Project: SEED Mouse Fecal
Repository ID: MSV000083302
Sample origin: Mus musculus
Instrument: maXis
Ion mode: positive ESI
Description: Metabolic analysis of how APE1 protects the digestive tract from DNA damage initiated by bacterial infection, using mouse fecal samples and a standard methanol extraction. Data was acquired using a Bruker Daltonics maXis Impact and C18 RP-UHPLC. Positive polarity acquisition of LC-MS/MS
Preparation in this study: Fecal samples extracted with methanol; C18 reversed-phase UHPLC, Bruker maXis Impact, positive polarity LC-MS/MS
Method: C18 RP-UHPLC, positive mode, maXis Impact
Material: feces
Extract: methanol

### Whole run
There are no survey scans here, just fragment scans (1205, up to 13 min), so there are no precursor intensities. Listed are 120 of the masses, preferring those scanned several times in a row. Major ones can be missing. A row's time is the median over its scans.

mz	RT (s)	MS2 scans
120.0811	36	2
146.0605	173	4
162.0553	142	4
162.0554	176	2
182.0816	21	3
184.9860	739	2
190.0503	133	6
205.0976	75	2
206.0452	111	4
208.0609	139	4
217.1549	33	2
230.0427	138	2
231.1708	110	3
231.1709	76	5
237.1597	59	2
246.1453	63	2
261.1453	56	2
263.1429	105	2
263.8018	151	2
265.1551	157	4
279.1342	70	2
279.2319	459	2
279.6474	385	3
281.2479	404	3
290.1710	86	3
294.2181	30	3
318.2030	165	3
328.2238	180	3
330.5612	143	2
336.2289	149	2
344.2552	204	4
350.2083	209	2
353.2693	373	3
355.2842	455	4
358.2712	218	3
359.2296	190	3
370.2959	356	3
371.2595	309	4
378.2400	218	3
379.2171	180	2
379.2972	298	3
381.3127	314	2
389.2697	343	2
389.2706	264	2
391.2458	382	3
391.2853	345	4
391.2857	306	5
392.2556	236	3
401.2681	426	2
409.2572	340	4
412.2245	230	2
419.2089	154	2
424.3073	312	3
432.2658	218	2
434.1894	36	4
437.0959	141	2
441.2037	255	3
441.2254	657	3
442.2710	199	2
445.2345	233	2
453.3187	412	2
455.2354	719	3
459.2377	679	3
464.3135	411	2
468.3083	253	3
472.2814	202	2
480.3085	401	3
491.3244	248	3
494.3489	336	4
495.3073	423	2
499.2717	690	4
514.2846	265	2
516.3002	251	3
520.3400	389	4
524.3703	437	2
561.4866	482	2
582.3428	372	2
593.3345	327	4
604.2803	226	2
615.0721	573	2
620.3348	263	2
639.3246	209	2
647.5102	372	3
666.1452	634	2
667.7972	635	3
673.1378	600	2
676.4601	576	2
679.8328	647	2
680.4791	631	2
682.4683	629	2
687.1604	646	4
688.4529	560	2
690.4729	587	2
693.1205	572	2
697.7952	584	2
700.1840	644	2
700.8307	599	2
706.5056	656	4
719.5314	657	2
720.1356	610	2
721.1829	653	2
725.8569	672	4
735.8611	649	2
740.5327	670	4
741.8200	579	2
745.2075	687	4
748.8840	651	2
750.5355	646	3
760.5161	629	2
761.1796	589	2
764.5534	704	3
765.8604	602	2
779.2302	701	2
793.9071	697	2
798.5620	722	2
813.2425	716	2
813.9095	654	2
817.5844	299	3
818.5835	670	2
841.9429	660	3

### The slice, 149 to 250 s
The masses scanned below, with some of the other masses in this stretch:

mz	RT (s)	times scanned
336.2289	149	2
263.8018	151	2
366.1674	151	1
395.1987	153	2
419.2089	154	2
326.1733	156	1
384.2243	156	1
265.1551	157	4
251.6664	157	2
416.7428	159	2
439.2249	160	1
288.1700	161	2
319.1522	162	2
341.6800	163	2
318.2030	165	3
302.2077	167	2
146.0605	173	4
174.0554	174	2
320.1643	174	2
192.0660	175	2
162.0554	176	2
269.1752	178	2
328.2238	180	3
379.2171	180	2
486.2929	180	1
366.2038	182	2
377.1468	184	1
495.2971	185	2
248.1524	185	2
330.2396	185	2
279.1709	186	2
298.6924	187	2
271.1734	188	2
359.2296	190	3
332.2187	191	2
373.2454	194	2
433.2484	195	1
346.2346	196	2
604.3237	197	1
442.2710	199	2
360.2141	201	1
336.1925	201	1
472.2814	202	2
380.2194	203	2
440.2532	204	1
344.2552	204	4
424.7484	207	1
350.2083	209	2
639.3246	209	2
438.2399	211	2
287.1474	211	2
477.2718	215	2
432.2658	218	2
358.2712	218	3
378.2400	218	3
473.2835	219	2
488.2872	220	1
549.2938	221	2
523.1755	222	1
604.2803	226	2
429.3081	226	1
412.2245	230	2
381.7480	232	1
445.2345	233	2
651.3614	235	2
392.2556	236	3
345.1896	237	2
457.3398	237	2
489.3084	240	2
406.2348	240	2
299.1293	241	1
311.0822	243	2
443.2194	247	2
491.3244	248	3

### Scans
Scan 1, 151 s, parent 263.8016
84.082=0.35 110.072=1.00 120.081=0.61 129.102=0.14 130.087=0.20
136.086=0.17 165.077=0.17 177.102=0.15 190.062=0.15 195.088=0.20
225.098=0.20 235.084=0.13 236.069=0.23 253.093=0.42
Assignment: Unknown.

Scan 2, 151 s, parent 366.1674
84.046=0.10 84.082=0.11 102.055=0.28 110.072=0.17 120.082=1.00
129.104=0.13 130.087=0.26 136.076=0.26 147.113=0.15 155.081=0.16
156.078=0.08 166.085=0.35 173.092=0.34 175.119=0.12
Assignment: Tentatively Ala-Phe-Glu, CC(N)C(=O)NC(Cc1ccccc1)C(=O)NC(CCC(=O)O)C(=O)O or a related isomer (C17H23N3O6, [M+H]+).
Peak formulas, by exact mass:
- 84.082 = C5H10N+
- 102.055 = C4H8NO2+
- 110.072 = C5H8N3+
- 120.082 = C8H10N+
- 130.087 = C6H12NO2+
- 136.076 = C8H10NO+
- 147.113 = C6H15N2O2+
- 155.081 = C7H11N2O2+
- 156.078 = C6H10N3O2+
- 173.092 = C7H13N2O3+

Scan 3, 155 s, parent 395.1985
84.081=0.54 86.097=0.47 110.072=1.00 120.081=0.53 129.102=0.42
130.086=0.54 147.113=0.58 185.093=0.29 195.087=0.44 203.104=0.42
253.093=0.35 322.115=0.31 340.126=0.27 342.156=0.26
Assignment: Small ions: 147.113 C6H15N2O2+, 120.081 C8H10N+, 86.097 C5H12N+, 84.081 C5H10N+. Commonly read as 120.081 (phenylalanine immonium), 86.097 (leucine or isoleucine immonium), 84.081 (lysine or pipecolate immonium), though other structures fit.

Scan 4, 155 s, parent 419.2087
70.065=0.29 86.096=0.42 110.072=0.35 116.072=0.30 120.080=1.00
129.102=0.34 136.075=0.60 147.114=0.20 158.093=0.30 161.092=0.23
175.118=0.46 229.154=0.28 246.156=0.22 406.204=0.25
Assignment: Small ions: 161.092 C6H13N2O3+, 158.093 C6H12N3O2+, 120.080 C8H10N+, 116.072 C5H10NO2+, 86.096 C5H12N+, 70.065 C4H8N+. Commonly read as 120.080 (phenylalanine immonium), 86.096 (leucine or isoleucine immonium), 70.065 (proline immonium), though other structures fit.

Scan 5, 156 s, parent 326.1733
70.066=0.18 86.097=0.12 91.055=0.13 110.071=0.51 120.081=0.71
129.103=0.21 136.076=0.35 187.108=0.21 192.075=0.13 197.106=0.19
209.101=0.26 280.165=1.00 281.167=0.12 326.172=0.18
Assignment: Ion formula probably C15H24N3O5+. This scan alone may not settle the call.
Peak formulas, by exact mass:
- 70.066 = C4H8N+
- 86.097 = C5H12N+
- 91.055 = C7H7+
- 110.071 = C5H8N3+
- 120.081 = C8H10N+
- 129.103 = C6H13N2O+
- 136.076 = C8H10NO+
- 187.108 = C8H15N2O3+
- 197.106 = C10H15NO3+•
- 280.165 = C14H22N3O3+
- 326.172 = C15H24N3O5+ (precursor)

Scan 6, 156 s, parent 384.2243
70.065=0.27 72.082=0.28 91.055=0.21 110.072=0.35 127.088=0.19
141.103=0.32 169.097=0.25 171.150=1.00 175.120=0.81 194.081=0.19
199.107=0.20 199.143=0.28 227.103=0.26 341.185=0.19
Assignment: Small ions: 127.088 C6H11N2O+, 110.072 C5H8N3+, 91.055 C7H7+, 72.082 C4H10N+, 70.065 C4H8N+. Commonly read as 110.072 (histidine immonium), 91.055 (benzyl or tropylium), 70.065 (proline immonium), though other structures fit. Ranked ion formulas (unconfirmed): C17H30N5O5+, score 0.09.

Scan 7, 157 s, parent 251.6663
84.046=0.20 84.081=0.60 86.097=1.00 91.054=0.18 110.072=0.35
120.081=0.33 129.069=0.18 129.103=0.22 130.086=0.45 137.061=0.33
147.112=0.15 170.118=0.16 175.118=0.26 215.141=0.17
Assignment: No annotation.

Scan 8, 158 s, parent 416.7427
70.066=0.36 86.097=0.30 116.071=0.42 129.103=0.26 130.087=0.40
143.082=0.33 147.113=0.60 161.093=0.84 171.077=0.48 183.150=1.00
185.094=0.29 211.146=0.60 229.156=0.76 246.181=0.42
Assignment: Small ions: 161.093 C6H13N2O3+, 147.113 C6H15N2O2+, 130.087 C6H12NO2+, 129.103 C6H13N2O+, 116.071 C5H10NO2+, 86.097 C5H12N+, 70.066 C4H8N+. Commonly read as 86.097 (leucine or isoleucine immonium), 70.066 (proline immonium), though other structures fit.

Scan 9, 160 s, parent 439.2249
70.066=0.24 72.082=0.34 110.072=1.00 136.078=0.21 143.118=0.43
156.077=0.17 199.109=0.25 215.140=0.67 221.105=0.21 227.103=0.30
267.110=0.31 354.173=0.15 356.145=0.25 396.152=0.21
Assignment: Small ions: 72.082 C4H10N+, 70.066 C4H8N+. Commonly read as 70.066 (proline immonium), though other structures fit.

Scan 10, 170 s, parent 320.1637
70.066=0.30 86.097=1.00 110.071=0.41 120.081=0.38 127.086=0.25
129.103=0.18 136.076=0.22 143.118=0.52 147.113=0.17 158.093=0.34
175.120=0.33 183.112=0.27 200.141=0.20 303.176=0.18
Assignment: Small ions: 147.113 C6H15N2O2+, 129.103 C6H13N2O+, 120.081 C8H10N+, 110.071 C5H8N3+, 86.097 C5H12N+, 70.066 C4H8N+. Commonly read as 120.081 (phenylalanine immonium), 110.071 (histidine immonium), 86.097 (leucine or isoleucine immonium), though other structures fit. Ranked ion formulas (unconfirmed): C13H26N3O4S+, score 0.19.

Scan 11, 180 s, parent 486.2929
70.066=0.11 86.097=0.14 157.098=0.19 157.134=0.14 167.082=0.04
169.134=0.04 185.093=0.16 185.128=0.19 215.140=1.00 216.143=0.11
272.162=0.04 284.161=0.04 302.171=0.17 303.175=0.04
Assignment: C22H40N5O7+; most likely C22H39N5O7 as [M+H]+. No structure assigned.
Chance of each structure for C22H39N5O7 [M+H]+:
- CC(C)CC(NC(=O)C(C)N)C(=O)NC(CO)C(=O)N1CCCC1C(=O)NC(C(=O)O)C(C)C (in silico) (0.06)
- CC(C)CC(N)C(=O)NC(C)C(=O)NC(CO)C(=O)N1CCCC1C(=O)NC(C(=O)O)C(C)C (in silico) (0.06)
- not listed (0.88)
Peak formulas, by exact mass:
- 70.066 = C4H8N+
- 86.097 = C5H12N+
- 157.098 = C7H13N2O2+
- 157.134 = C8H17N2O+
- 167.082 = C8H11N2O2+
- 185.093 = C8H13N2O3+
- 185.128 = C9H17N2O2+
- 215.140 = C10H19N2O3+
- 272.162 = C12H22N3O4+
- 302.171 = C13H24N3O5+

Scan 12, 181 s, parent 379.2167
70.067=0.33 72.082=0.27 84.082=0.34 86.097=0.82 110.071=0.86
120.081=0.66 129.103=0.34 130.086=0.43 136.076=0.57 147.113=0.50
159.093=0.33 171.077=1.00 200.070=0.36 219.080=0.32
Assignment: Small ions: 171.077 C7H11N2O3+, 147.113 C6H15N2O2+, 136.076 C8H10NO+, 129.103 C6H13N2O+, 120.081 C8H10N+, 110.071 C5H8N3+, 86.097 C5H12N+, 84.082 C5H10N+, 72.082 C4H10N+. Commonly read as 136.076 (tyrosine immonium), 120.081 (phenylalanine immonium), 110.071 (histidine immonium), though other structures fit.

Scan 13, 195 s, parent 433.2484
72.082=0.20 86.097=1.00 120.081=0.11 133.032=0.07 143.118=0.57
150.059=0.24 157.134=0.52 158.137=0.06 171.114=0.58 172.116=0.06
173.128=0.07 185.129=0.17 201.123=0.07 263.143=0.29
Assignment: C19H37N4O5S+; most likely C19H36N4O5S as [M+H]+. No structure assigned.
Peak formulas, by exact mass:
- 72.082 = C4H10N+
- 86.097 = C5H12N+
- 120.081 = C8H10N+
- 133.032 = C5H9O2S+
- 143.118 = C7H15N2O+
- 150.059 = C5H12NO2S+
- 157.134 = C8H17N2O+
- 171.114 = C8H15N2O2+
- 173.128 = C8H17N2O2+
- 185.129 = C9H17N2O2+
- 201.123 = C9H17N2O3+
- 263.143 = C11H23N2O3S+

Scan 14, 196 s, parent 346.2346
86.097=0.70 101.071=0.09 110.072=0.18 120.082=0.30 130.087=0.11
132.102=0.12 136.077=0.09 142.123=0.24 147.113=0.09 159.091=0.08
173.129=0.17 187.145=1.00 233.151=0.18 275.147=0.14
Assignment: C16H32N3O5+; most likely C16H31N3O5 as [M+H]+. No structure assigned.
Peak formulas, by exact mass:
- 86.097 = C5H12N+
- 101.071 = C4H9N2O+
- 110.072 = C5H8N3+
- 120.082 = C8H10N+
- 130.087 = C6H12NO2+
- 132.102 = C6H14NO2+
- 136.077 = C8H10NO+
- 142.123 = C8H16NO+
- 147.113 = C6H15N2O2+
- 173.129 = C8H17N2O2+
- 187.145 = C9H19N2O2+
- 233.151 = C10H21N2O4+

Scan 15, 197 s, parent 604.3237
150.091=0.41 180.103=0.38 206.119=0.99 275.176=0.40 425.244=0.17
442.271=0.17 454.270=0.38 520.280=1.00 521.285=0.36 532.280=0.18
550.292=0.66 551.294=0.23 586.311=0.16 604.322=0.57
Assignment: Mass differences fit 3 H2O to 550.292, C6H10O5 to 442.271. Ranked ion formulas (unconfirmed): C31H46N3O9+, score 0.18.

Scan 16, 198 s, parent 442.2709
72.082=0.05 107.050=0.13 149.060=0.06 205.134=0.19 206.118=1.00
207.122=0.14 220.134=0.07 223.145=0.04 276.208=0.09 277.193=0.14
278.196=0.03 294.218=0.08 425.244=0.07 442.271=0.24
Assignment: The ion is C25H36N3O4+.
Peak formulas, by exact mass:
- 72.082 = C4H10N+
- 107.050 = C7H7O+
- 149.060 = C9H9O2+
- 205.134 = C12H17N2O+
- 206.118 = C12H16NO2+
- 220.134 = C13H18NO2+
- 276.208 = C16H26N3O+
- 277.193 = C16H25N2O2+
- 294.218 = C16H28N3O2+
- 425.244 = C25H33N2O4+
- 442.271 = C25H36N3O4+ (precursor)

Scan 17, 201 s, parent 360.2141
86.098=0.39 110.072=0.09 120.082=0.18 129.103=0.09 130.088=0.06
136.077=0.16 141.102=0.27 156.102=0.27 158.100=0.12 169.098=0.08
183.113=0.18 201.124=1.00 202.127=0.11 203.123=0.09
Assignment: C16H30N3O6+; most likely C16H29N3O6 as [M+H]+. No structure assigned. Class: Polypeptides.
Peak formulas, by exact mass:
- 86.098 = C5H12N+
- 110.072 = C5H8N3+
- 120.082 = C8H10N+
- 129.103 = C6H13N2O+
- 136.077 = C8H10NO+
- 141.102 = C7H13N2O+
- 156.102 = C8H14NO2+
- 169.098 = C8H13N2O2+
- 183.113 = C9H15N2O2+
- 201.124 = C9H17N2O3+

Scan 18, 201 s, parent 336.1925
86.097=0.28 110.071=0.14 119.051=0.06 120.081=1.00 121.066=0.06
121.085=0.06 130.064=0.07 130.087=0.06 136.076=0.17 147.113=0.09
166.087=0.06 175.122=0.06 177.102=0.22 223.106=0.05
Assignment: C17H26N3O4+; most likely C17H25N3O4 as [M+H]+. No structure assigned.
Chance of each structure for C17H25N3O4 [M+H]+:
- Leu-Gly-Phe, CC(C)CC(N)C(=O)NCC(=O)NC(Cc1ccccc1)C(=O)O (0.19)
- Gly-Leu-Phe, CC(C)CC(NC(=O)CN)C(=O)NC(Cc1ccccc1)C(=O)O (0.14)
- Gly-Phe-Leu, CC(C)CC(NC(=O)C(Cc1ccccc1)NC(=O)CN)C(=O)O (0.06)
- Leu-Phe-Gly, CC(C)CC(N)C(=O)NC(Cc1ccccc1)C(=O)NCC(=O)O (0.04)
- Gly-Phe-Ile, CCC(C)C(NC(=O)C(Cc1ccccc1)NC(=O)CN)C(=O)O (0.04)
- not listed (0.53)
Peak formulas, by exact mass:
- 86.097 = C5H12N+
- 110.071 = C5H8N3+
- 120.081 = C8H10N+
- 130.087 = C6H12NO2+
- 136.076 = C8H10NO+
- 147.113 = C6H15N2O2+
- 166.087 = C9H12NO2+
- 177.102 = C10H13N2O+

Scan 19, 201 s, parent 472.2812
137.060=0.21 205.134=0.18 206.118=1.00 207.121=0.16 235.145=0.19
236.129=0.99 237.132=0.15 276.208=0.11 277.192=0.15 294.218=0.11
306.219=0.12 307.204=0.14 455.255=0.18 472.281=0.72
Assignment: C26H38N3O5+; most likely C26H37N3O5 as [M+H]+. No structure assigned.
Chance of each structure for C26H37N3O5 [M+H]+:
- COc1cc(CCC(=O)NCCCN(CCCCN)C(=O)CCc2ccc(O)cc2)ccc1O (in silico) (0.12)
- COc1cc(CCC(=O)N(CCCCN)CCCNC(=O)CCc2ccc(O)cc2)ccc1O (in silico) (0.05)
- not listed (0.83)
Peak formulas, by exact mass:
- 137.060 = C8H9O2+
- 205.134 = C12H17N2O+
- 206.118 = C12H16NO2+
- 235.145 = C13H19N2O2+
- 236.129 = C13H18NO3+
- 276.208 = C16H26N3O+
- 277.192 = C16H25N2O2+
- 294.218 = C16H28N3O2+
- 306.219 = C17H28N3O2+
- 307.204 = C17H27N2O3+
- 455.255 = C26H35N2O5+
- 472.281 = C26H38N3O5+ (precursor)

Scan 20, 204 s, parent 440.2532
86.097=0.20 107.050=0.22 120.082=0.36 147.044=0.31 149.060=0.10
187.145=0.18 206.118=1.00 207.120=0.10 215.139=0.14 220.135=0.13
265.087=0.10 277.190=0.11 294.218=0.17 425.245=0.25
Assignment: C25H34N3O4+; most likely C25H33N3O4 as [M+H]+. No structure assigned.
Chance of each structure for C25H33N3O4 [M+H]+:
- O=C(C=Cc1ccc(O)cc1)NCCCCNCCCNC(=O)CCc1ccc(O)cc1 (in silico) (0.13)
- O=C1CC(c2ccc(O)cc2)NCCCN(C(=O)CCc2ccc(O)cc2)CCCCN1 (in silico) (0.04)
- not listed (0.83)
Peak formulas, by exact mass:
- 86.097 = C5H12N+
- 107.050 = C7H7O+
- 120.082 = C8H10N+
- 147.044 = C9H7O2+
- 149.060 = C9H9O2+
- 187.145 = C9H19N2O2+
- 206.118 = C12H16NO2+
- 215.139 = C10H19N2O3+
- 220.135 = C13H18NO2+
- 265.087 = C17H13O3+
- 294.218 = C16H28N3O2+

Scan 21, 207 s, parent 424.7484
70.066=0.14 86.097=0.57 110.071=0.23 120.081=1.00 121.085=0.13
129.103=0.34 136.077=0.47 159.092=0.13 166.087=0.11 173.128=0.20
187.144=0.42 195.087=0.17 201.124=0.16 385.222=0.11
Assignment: Small ions: 159.092 C10H11N2+, 136.077 C8H10NO+, 129.103 C6H13N2O+, 120.081 C8H10N+, 110.071 C5H8N3+, 86.097 C5H12N+, 70.066 C4H8N+. Commonly read as 136.077 (tyrosine immonium), 120.081 (phenylalanine immonium), 110.071 (histidine immonium), though other structures fit.

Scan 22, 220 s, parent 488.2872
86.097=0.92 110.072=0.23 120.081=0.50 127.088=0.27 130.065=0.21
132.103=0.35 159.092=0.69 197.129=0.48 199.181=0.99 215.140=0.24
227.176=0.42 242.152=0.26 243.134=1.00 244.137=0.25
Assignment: Small ions: 159.092 C10H11N2+, 132.103 C6H14NO2+, 130.065 C9H8N+, 127.088 C6H11N2O+, 120.081 C8H10N+, 86.097 C5H12N+. Commonly read as 159.092 (tryptophan immonium), 130.065 (indole methylene), 120.081 (phenylalanine immonium), though other structures fit.

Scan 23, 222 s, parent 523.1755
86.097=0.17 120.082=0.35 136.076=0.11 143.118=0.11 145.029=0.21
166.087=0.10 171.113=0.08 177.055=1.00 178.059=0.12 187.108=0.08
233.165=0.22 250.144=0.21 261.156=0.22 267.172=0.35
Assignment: Small ions: 120.082 C8H10N+, 86.097 C5H12N+. Commonly read as 120.082 (phenylalanine immonium), 86.097 (leucine or isoleucine immonium), though other structures fit. Ranked ion formulas (unconfirmed): C24H31N2O9S+, score 0.08.

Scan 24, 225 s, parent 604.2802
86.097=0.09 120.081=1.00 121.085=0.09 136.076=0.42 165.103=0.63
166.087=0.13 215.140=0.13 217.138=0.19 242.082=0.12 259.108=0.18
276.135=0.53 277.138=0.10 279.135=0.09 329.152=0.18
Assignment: C32H38N5O7+; most likely C32H37N5O7 as [M+H]+. No structure assigned.
Chance of each structure for C32H37N5O7 [M+H]+:
- NC(=O)CCC(NC(=O)C(N)Cc1ccccc1)C(=O)NC(Cc1ccc(O)cc1)C(=O)NC(Cc1ccccc1)C(=O)O (in silico) (0.22)
- not listed (0.78)
Peak formulas, by exact mass:
- 86.097 = C5H12N+
- 120.081 = C8H10N+
- 136.076 = C8H10NO+
- 165.103 = C9H13N2O+
- 166.087 = C9H12NO2+
- 215.140 = C10H19N2O3+
- 242.082 = C14H12NO3+
- 259.108 = C14H15N2O3+
- 276.135 = C14H18N3O3+
- 279.135 = C14H19N2O4+
- 329.152 = C18H21N2O4+

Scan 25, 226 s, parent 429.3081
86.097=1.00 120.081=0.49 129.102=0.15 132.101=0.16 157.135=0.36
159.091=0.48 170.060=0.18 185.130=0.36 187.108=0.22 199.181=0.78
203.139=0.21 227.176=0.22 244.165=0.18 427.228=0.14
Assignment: The ion is C21H41N4O5+.
Peak formulas, by exact mass:
- 86.097 = C5H12N+
- 120.081 = C8H10N+
- 129.102 = C6H13N2O+
- 157.135 = C8H17N2O+
- 159.091 = C10H11N2+
- 170.060 = C11H8NO+
- 185.130 = C9H17N2O2+
- 187.108 = C8H15N2O3+
- 199.181 = C11H23N2O+
- 203.139 = C9H19N2O3+
- 227.176 = C12H23N2O2+

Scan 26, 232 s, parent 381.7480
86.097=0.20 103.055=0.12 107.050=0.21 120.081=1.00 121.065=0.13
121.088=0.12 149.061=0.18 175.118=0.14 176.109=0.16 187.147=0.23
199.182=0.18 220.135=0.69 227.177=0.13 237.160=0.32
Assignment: Small ions: 120.081 C8H10N+, 107.050 C7H7O+, 103.055 C8H7+, 86.097 C5H12N+. Commonly read as 120.081 (phenylalanine immonium), 86.097 (leucine or isoleucine immonium), though other structures fit.

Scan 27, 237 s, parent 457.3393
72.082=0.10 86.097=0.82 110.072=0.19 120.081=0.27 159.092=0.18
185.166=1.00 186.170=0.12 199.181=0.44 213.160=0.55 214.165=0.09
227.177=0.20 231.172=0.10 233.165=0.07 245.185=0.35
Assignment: C23H45N4O5+; most likely C23H44N4O5 as [M+H]+. No structure assigned.
Peak formulas, by exact mass:
- 72.082 = C4H10N+
- 86.097 = C5H12N+
- 110.072 = C5H8N3+
- 120.081 = C8H10N+
- 159.092 = C10H11N2+
- 185.166 = C10H21N2O+
- 199.181 = C11H23N2O+
- 213.160 = C11H21N2O2+
- 227.177 = C12H23N2O2+
- 231.172 = C11H23N2O3+
- 233.165 = C14H21N2O+
- 245.185 = C12H25N2O3+

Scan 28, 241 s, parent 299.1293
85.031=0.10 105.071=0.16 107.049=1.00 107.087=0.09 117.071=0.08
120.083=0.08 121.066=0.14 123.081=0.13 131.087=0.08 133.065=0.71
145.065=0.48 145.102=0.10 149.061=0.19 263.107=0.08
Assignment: The ion is C18H19O4+.
Chance of each structure for C18H18O4 [M+H]+:
- Enterolactone, O=C1OCC(Cc2cccc(O)c2)C1Cc1cccc(O)c1 (0.28)
- 3,4-bis[(4-hydroxyphenyl)methyl]oxolan-2-one, O=C1OCC(Cc2ccc(O)cc2)C1Cc1ccc(O)cc1 (0.06)
- not listed (0.66)
Peak formulas, by exact mass:
- 105.071 = C8H9+
- 107.049 = C7H7O+
- 117.071 = C9H9+
- 123.081 = C8H11O+
- 133.065 = C9H9O+
- 145.065 = C10H9O+
- 145.102 = C11H13+
- 263.107 = C18H15O2+

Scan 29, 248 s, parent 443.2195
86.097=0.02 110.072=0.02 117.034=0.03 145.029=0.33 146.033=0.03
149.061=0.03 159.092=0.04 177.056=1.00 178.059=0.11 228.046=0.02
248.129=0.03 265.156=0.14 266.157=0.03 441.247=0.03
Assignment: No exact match. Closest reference: n-feruloyl-3-methoxytyramine, COc1cc(C=CC(O)=NCCc2ccc(O)c(OC)c2)ccc1O ([M+H]+ 344.1492), shifted by +99.0684 (+C5H9NO). Formula C24H30N2O6, [M+H]+. Treat the relationship as a lead only.
Peak formulas, by exact mass:
- 117.034 = C8H5O+
- 145.029 = C9H5O2+
- 149.061 = C9H9O2+
- 177.056 = C10H9O3+
- 248.129 = C14H18NO3+

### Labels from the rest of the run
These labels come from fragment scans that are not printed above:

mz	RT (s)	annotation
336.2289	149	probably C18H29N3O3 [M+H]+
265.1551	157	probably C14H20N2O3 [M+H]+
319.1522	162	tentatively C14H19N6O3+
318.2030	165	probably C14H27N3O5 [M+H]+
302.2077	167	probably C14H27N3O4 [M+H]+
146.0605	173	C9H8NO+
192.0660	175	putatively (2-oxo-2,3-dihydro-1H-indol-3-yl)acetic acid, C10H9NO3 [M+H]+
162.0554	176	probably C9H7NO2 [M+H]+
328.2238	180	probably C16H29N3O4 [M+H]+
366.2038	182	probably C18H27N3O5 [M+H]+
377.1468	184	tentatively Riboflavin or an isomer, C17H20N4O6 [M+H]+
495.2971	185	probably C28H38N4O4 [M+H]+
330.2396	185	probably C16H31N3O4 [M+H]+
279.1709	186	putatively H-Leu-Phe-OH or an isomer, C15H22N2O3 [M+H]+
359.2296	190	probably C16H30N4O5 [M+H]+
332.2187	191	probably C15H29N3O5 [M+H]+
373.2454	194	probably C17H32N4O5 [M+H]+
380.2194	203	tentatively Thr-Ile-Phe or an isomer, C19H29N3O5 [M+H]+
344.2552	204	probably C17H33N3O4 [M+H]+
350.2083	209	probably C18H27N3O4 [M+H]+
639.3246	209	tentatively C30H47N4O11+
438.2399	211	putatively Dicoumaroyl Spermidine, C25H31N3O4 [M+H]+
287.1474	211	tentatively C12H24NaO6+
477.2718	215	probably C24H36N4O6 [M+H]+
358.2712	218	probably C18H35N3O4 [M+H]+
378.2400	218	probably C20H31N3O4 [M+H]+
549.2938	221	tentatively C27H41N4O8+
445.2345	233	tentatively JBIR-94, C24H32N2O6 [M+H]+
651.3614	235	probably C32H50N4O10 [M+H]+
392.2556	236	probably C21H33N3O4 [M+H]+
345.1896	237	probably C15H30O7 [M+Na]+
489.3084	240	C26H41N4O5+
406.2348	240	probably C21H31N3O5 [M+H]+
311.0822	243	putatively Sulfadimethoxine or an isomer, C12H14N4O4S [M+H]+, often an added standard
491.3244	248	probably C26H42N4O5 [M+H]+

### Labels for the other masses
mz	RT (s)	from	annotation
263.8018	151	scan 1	unknown
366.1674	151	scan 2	tentatively Ala-Phe-Glu or an isomer, C17H23N3O6 [M+H]+
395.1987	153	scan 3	unknown
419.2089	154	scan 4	unknown
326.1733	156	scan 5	tentatively C15H24N3O5+
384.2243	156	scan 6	unknown
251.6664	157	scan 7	unknown
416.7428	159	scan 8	unknown
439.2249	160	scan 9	unknown
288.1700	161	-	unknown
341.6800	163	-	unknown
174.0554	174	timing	probably [M+H-H2O]+ of the molecule that gives 192.0660 (putatively (2-oxo-2,3-dihydro-1H-indol-3-yl)acetic acid)
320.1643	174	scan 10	unknown
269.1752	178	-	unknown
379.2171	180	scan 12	unknown
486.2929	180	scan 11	probably C22H39N5O7 [M+H]+
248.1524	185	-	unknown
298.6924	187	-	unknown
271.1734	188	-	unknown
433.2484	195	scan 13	probably C19H36N4O5S [M+H]+
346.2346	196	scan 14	probably C16H31N3O5 [M+H]+
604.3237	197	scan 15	unknown
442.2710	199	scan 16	C25H36N3O4+
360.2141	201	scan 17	probably C16H29N3O6 [M+H]+
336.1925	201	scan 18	probably C17H25N3O4 [M+H]+
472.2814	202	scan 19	probably C26H37N3O5 [M+H]+
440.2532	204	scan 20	probably C25H33N3O4 [M+H]+
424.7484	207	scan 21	unknown
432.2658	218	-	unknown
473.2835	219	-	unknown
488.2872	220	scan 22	unknown
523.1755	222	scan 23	unknown
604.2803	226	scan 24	probably C32H37N5O7 [M+H]+
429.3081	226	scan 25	C21H41N4O5+
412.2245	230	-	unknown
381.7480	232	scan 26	unknown
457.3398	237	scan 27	probably C23H44N4O5 [M+H]+
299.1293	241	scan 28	C18H19O4+
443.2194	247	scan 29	probably C24H30N2O6 [M+H]+

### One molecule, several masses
- At 175 s, 2 masses probably come from one molecule, putatively (2-oxo-2,3-dihydro-1H-indol-3-yl)acetic acid (C10H9NO3): 192.0660 [M+H]+ and 174.0554 [M+H-H2O]+.